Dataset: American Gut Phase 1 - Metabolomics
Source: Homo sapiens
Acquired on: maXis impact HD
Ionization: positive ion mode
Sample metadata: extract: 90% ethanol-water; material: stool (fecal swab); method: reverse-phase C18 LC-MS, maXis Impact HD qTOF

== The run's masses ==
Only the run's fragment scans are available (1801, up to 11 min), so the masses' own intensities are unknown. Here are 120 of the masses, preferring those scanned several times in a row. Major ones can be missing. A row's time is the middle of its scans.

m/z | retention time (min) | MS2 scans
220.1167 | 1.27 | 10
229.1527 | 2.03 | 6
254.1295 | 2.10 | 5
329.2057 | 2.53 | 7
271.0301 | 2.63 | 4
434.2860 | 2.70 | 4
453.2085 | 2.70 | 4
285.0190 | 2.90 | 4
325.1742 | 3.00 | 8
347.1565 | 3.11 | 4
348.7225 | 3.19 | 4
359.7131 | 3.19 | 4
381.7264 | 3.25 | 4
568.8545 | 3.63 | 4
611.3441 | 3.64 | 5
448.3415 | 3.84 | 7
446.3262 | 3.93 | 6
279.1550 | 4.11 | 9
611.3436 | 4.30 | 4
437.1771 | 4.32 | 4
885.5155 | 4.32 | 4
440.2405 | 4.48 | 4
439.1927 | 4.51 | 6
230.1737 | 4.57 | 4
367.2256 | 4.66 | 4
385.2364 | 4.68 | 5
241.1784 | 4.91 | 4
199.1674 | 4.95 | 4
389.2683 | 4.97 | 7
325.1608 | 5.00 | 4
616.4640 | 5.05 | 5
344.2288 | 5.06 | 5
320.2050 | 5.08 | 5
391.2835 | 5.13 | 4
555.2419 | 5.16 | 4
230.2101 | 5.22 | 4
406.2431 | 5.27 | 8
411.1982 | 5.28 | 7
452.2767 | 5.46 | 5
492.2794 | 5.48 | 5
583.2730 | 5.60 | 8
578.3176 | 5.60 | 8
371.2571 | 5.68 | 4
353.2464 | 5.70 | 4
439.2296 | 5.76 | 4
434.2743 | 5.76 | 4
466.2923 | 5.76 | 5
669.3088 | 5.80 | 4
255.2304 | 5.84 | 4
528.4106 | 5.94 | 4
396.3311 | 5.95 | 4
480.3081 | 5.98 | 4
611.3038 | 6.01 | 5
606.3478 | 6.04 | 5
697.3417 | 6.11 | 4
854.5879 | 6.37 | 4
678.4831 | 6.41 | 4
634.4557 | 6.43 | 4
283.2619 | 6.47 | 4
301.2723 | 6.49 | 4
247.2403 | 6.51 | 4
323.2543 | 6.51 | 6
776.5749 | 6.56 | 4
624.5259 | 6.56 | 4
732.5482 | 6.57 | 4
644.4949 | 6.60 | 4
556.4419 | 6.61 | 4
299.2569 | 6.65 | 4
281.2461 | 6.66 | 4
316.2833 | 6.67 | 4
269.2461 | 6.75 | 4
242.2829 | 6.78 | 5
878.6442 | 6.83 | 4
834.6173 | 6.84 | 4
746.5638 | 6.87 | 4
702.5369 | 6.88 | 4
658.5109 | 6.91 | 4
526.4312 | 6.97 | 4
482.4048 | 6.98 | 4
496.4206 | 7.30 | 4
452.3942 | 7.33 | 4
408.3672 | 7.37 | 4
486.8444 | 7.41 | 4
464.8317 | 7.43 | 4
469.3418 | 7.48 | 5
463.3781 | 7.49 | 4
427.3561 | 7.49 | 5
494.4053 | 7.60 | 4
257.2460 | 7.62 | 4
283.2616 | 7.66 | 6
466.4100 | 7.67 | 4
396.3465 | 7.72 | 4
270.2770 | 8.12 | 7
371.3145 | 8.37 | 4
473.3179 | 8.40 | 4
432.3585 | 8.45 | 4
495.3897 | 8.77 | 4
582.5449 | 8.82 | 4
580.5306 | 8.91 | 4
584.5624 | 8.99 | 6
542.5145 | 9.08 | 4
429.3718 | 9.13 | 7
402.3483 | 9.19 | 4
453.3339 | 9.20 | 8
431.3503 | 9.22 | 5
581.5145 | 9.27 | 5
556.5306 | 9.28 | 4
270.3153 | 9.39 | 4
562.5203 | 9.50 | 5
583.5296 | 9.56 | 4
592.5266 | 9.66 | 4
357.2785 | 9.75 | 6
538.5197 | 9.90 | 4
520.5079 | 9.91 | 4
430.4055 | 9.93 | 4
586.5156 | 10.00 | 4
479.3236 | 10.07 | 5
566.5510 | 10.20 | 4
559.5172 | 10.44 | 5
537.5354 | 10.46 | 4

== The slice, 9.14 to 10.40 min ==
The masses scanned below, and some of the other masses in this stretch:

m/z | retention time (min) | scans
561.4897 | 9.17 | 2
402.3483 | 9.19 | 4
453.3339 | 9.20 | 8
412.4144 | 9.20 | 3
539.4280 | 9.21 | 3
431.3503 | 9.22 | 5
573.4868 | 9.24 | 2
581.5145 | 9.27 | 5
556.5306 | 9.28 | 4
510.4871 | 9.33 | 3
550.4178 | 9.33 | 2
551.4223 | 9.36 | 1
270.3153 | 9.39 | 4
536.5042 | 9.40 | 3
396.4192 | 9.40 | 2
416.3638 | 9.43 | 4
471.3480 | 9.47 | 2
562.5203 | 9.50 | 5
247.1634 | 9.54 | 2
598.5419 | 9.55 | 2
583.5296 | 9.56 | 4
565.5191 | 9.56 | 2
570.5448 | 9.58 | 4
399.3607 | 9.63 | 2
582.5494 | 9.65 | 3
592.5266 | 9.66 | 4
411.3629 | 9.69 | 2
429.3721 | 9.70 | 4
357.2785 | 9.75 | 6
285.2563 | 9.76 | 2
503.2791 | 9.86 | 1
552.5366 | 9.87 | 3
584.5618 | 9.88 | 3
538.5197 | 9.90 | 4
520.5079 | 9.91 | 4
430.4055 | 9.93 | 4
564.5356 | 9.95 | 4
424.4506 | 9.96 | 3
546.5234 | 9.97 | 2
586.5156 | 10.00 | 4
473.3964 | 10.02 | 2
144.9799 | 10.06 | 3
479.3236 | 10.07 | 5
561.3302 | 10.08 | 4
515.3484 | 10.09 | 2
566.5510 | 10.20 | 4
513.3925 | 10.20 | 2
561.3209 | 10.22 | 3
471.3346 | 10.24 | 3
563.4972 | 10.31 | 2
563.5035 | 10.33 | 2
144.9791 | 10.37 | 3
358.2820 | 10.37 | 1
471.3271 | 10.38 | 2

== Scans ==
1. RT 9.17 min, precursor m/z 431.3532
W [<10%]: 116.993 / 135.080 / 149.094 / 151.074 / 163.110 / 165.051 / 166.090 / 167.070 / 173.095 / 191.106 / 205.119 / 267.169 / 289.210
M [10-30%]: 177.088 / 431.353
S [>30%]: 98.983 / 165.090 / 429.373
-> Ion formula probably C28H47O3+. This scan alone may not settle the call. Much of the strong signal is not assigned to this ion.

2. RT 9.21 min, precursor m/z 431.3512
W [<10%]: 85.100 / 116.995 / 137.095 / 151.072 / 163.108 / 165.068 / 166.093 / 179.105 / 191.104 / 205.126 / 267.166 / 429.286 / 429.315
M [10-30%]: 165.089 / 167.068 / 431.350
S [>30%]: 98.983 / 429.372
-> Ion formula probably C28H47O3+. This scan alone may not settle the call. Much of the strong signal is not assigned to this ion.

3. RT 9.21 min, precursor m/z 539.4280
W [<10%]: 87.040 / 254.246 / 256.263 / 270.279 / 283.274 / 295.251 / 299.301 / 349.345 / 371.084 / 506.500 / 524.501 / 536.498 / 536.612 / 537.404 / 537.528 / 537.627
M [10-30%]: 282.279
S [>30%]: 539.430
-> Ion formula probably C32H59O6+. This spectrum alone may not be enough to confirm it.

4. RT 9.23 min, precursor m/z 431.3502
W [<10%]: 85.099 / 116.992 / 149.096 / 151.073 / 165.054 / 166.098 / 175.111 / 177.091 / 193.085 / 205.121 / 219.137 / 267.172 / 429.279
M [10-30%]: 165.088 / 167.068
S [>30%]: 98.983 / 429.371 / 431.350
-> Ion formula probably C28H47O3+. This scan alone may not settle the call. Much of the strong signal is not assigned to this ion.

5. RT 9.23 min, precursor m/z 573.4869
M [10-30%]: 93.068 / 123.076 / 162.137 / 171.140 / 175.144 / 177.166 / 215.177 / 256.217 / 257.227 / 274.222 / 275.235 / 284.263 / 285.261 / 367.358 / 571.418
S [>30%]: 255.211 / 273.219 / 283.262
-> Ion formula probably C37H65O4+.

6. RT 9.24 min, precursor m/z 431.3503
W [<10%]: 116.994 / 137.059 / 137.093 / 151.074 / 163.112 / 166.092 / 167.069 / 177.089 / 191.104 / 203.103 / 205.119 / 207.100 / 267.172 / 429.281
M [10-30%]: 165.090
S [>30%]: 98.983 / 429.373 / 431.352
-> Ion formula probably C28H47O3+. This scan alone may not settle the call. Much of the strong signal is not assigned to this ion.

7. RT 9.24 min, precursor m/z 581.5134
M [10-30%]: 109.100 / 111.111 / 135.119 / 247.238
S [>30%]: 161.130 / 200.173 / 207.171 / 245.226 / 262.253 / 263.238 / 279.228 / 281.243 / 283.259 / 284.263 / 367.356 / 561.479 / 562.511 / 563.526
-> Ion formula C36H69O5+; adduct and structure open. This scan alone may not settle the call.

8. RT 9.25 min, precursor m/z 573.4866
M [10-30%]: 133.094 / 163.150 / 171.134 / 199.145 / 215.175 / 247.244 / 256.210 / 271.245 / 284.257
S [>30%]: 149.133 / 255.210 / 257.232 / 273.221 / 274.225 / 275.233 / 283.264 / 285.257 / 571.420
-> Ion formula probably C37H65O4+.

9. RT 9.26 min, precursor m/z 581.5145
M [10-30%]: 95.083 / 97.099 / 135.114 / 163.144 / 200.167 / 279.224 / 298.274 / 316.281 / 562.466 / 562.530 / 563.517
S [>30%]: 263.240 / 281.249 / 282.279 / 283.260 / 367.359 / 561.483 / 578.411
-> Ion formula C36H69O5+; adduct and structure open. This scan alone may not settle the call.

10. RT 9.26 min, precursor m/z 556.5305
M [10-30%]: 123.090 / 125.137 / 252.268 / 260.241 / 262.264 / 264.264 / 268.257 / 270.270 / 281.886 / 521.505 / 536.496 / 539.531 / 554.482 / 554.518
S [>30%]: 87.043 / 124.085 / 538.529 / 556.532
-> Small ions: 87.043 C4H7O2+. Formula: undetermined. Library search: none.

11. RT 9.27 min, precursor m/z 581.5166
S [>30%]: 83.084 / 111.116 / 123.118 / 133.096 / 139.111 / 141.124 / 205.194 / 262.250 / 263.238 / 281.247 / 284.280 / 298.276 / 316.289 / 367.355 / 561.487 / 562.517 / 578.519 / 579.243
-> Ion formula probably C36H69O5+. This scan alone may not settle the call.

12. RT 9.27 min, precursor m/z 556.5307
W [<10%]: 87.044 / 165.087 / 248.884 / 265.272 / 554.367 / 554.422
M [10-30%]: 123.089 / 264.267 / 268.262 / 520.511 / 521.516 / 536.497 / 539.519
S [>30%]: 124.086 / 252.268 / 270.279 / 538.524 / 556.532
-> Neutral losses: 2 H2O to 520.511. Small ions: 87.044 C4H7O2+. Formula: undetermined. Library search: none.

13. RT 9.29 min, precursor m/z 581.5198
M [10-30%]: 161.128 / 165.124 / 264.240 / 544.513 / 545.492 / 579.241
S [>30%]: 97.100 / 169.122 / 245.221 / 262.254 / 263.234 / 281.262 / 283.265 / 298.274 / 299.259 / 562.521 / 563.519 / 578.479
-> Small ions: 169.122 C10H17O2+, 97.100 C7H13+. Formula: undetermined. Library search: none.

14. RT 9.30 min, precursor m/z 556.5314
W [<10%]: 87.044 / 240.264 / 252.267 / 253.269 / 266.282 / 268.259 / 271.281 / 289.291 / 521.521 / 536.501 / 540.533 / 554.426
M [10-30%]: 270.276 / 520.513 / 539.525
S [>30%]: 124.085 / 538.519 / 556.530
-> Ion C34H70NO4+, likely [M+H]+ of C34H69NO4; structure open. Confidence 0.90.
Annotated peaks: m/z 87.044 C4H7O2+; m/z 240.264 C16H34N+; m/z 252.267 C17H34N+; m/z 266.282 C18H36N+; m/z 268.259 C17H34NO+; m/z 270.276 C17H36NO+; m/z 538.519 C34H68NO3+; m/z 556.530 C34H70NO4+ (precursor)

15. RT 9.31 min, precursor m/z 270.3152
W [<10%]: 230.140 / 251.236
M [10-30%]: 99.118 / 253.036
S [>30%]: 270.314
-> Ion formula probably C18H40N+.

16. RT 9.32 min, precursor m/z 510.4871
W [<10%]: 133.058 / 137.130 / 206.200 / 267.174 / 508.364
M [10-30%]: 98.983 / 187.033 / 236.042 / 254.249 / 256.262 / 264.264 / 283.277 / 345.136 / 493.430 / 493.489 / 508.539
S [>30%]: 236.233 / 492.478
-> Likely the lipid Cer 32:1;O2 (C32H63NO3, [M+H]+). Confidence 0.75.
Annotated peaks: m/z 137.130 C10H17+; m/z 236.233 C16H30N+; m/z 256.262 C16H34NO+; m/z 264.264 C18H34N+; m/z 492.478 C32H62NO2+

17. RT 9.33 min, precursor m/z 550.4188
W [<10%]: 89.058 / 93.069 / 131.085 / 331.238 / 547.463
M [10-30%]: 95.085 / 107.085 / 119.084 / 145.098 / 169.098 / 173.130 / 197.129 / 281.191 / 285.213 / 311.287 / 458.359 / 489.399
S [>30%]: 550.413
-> Small ions: 89.058 C4H9O2+. Commonly read as 89.058 (polyethylene glycol unit), though other structures fit. Candidate ion formulas, none certain: C31H56N3O5+, score 0.09. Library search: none.

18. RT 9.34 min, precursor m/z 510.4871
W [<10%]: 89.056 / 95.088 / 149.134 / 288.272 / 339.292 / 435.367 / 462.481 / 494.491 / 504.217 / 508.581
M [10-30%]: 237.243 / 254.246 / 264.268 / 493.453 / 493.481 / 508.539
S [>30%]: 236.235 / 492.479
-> Likely the lipid Cer 32:1;O2 (C32H63NO3, [M+H]+). Confidence 0.75.
Annotated peaks: m/z 236.235 C16H30N+; m/z 254.246 C16H32NO+; m/z 264.268 C18H34N+; m/z 493.453 C32H61O3+

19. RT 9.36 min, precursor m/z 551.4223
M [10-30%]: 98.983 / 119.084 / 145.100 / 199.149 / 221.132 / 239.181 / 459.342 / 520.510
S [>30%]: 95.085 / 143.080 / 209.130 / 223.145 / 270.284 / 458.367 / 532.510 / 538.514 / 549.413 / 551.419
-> Small ions: 145.100 C11H13+. Formula: undetermined. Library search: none.

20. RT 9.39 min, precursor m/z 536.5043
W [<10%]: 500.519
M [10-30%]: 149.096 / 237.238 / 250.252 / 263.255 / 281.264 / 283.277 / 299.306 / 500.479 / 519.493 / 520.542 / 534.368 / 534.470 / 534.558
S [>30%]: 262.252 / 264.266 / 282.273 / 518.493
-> Ion C34H66NO3+, likely [M+H]+ of C34H65NO3; structure open. Confidence 0.82.
Annotated peaks: m/z 149.096 C10H13O+; m/z 250.252 C17H32N+; m/z 262.252 C18H32N+; m/z 264.266 C18H34N+; m/z 500.479 C34H62NO+; m/z 518.493 C34H64NO2+

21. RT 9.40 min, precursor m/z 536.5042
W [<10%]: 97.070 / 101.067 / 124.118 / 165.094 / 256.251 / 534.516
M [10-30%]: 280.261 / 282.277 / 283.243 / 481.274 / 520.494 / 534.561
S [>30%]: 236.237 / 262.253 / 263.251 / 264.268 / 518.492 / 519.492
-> Likely the lipid Cer 34:2;O2 (C34H65NO3, [M+H]+). Confidence 0.75.
Annotated peaks: m/z 236.237 C16H30N+; m/z 262.253 C18H32N+; m/z 264.268 C18H34N+; m/z 280.261 C18H34NO+; m/z 282.277 C18H36NO+; m/z 518.492 C34H64NO2+

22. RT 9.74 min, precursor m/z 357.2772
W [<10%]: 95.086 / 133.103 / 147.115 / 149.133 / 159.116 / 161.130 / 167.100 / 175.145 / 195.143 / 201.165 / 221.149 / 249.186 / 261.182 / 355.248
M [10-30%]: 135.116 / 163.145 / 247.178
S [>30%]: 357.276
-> Ion formula C24H37O2+; adduct and structure open. Confidence 0.91.
Annotated peaks: m/z 95.086 C7H11+; m/z 135.116 C10H15+; m/z 147.115 C11H15+; m/z 149.133 C11H17+; m/z 159.116 C12H15+; m/z 161.130 C12H17+; m/z 163.145 C12H19+; m/z 175.145 C13H19+; m/z 221.149 C14H21O2+; m/z 261.182 C17H25O2+; m/z 357.276 C24H37O2+ (precursor)

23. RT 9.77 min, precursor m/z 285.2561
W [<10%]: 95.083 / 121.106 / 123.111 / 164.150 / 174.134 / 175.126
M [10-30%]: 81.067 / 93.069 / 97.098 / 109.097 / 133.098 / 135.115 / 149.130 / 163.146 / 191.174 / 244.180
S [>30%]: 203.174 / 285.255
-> Ion formula probably C21H33+.

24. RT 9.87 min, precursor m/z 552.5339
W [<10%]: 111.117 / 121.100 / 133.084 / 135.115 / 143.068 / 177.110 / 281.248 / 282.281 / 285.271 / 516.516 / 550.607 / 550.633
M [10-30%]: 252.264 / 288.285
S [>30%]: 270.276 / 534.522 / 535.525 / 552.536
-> Ion C35H70NO3+, likely [M+H]+ of C35H69NO3; structure open. Confidence 0.92.
Annotated peaks: m/z 111.117 C8H15+; m/z 121.100 C9H13+; m/z 135.115 C10H15+; m/z 143.068 C7H11O3+; m/z 252.264 C17H34N+; m/z 270.276 C17H36NO+; m/z 288.285 C17H38NO2+; m/z 534.522 C35H68NO2+; m/z 552.536 C35H70NO3+ (precursor)

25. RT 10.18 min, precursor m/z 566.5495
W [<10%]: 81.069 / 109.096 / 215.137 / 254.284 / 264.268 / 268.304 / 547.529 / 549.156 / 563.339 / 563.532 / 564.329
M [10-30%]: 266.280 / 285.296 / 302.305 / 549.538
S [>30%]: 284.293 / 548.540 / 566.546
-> Ion formula C36H72NO3+; adduct and structure open. Confidence 0.99. Likely class: Sphingolipids.
Annotated peaks: m/z 81.069 C6H9+; m/z 254.284 C17H36N+; m/z 264.268 C18H34N+; m/z 266.280 C18H36N+; m/z 284.293 C18H38NO+; m/z 302.305 C18H40NO2+; m/z 548.540 C36H70NO2+; m/z 566.546 C36H72NO3+ (precursor)

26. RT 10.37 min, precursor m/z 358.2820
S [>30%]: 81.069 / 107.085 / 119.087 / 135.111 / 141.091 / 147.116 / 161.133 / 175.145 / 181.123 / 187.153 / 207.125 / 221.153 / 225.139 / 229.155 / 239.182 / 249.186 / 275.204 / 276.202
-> Ion formula probably C24H37O2+. What was isolated is the M+1 isotope of that ion.

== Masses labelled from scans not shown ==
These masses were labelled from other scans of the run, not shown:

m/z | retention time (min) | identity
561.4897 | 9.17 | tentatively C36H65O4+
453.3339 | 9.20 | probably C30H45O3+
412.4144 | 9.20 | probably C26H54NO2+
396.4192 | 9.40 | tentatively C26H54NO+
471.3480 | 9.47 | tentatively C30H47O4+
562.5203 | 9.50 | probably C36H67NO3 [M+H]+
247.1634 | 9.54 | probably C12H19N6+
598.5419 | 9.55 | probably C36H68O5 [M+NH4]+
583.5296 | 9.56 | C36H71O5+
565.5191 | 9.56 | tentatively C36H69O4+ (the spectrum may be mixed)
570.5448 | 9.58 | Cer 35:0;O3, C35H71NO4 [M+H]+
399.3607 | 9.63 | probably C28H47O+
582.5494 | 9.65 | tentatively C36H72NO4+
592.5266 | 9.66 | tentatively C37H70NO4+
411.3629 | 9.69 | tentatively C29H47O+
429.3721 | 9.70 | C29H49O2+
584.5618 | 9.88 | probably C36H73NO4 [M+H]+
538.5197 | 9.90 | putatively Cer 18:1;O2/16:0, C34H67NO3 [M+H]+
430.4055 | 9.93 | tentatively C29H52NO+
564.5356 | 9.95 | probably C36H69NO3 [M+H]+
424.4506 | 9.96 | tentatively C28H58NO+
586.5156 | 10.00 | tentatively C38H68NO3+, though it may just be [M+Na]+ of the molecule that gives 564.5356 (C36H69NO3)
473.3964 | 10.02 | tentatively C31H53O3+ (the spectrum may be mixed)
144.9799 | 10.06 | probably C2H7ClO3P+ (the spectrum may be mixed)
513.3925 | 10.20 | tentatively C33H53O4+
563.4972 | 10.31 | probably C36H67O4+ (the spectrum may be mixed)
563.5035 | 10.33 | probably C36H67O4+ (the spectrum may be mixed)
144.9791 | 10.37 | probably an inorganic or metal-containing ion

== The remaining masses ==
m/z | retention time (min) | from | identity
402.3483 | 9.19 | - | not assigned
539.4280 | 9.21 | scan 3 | tentatively C32H59O6+
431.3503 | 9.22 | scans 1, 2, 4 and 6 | tentatively C28H47O3+ (the spectrum may be mixed)
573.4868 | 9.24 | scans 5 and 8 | tentatively C37H65O4+
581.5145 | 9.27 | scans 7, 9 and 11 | probably C36H69O5+
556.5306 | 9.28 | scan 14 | probably C34H69NO4 [M+H]+
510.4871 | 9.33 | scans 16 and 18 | likely Cer 32:1;O2, C32H63NO3 [M+H]+
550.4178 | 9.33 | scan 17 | not assigned
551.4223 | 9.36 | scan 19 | not assigned
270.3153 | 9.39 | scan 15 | tentatively C18H40N+
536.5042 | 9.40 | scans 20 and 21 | likely Cer 34:2;O2, C34H65NO3 [M+H]+
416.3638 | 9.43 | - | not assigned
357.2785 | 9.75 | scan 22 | C24H37O2+
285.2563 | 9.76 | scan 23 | tentatively C21H33+
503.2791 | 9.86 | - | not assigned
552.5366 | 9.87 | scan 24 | probably C35H69NO3 [M+H]+
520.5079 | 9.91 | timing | probably [M+H-H2O]+ of the molecule that gives 538.5197 (putatively Cer 18:1;O2/16:0)
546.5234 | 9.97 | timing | probably [M+H-H2O]+ of the molecule that gives 564.5356 (C36H69NO3)
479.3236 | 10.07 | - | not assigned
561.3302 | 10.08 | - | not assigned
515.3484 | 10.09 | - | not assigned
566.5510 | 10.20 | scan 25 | C36H72NO3+
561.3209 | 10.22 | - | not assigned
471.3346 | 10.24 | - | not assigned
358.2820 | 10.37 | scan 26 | perhaps an isotope peak of C24H37O2+
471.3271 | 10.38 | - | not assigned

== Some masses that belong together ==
- At 9.90 min, 2 masses probably come from one molecule, putatively Cer 18:1;O2/16:0 (C34H67NO3): 538.5197 [M+H]+ and 520.5079 [M+H-H2O]+.
- At 9.95 min, 2 masses probably come from one molecule, C36H69NO3: 564.5356 [M+H]+ and 546.5234 [M+H-H2O]+.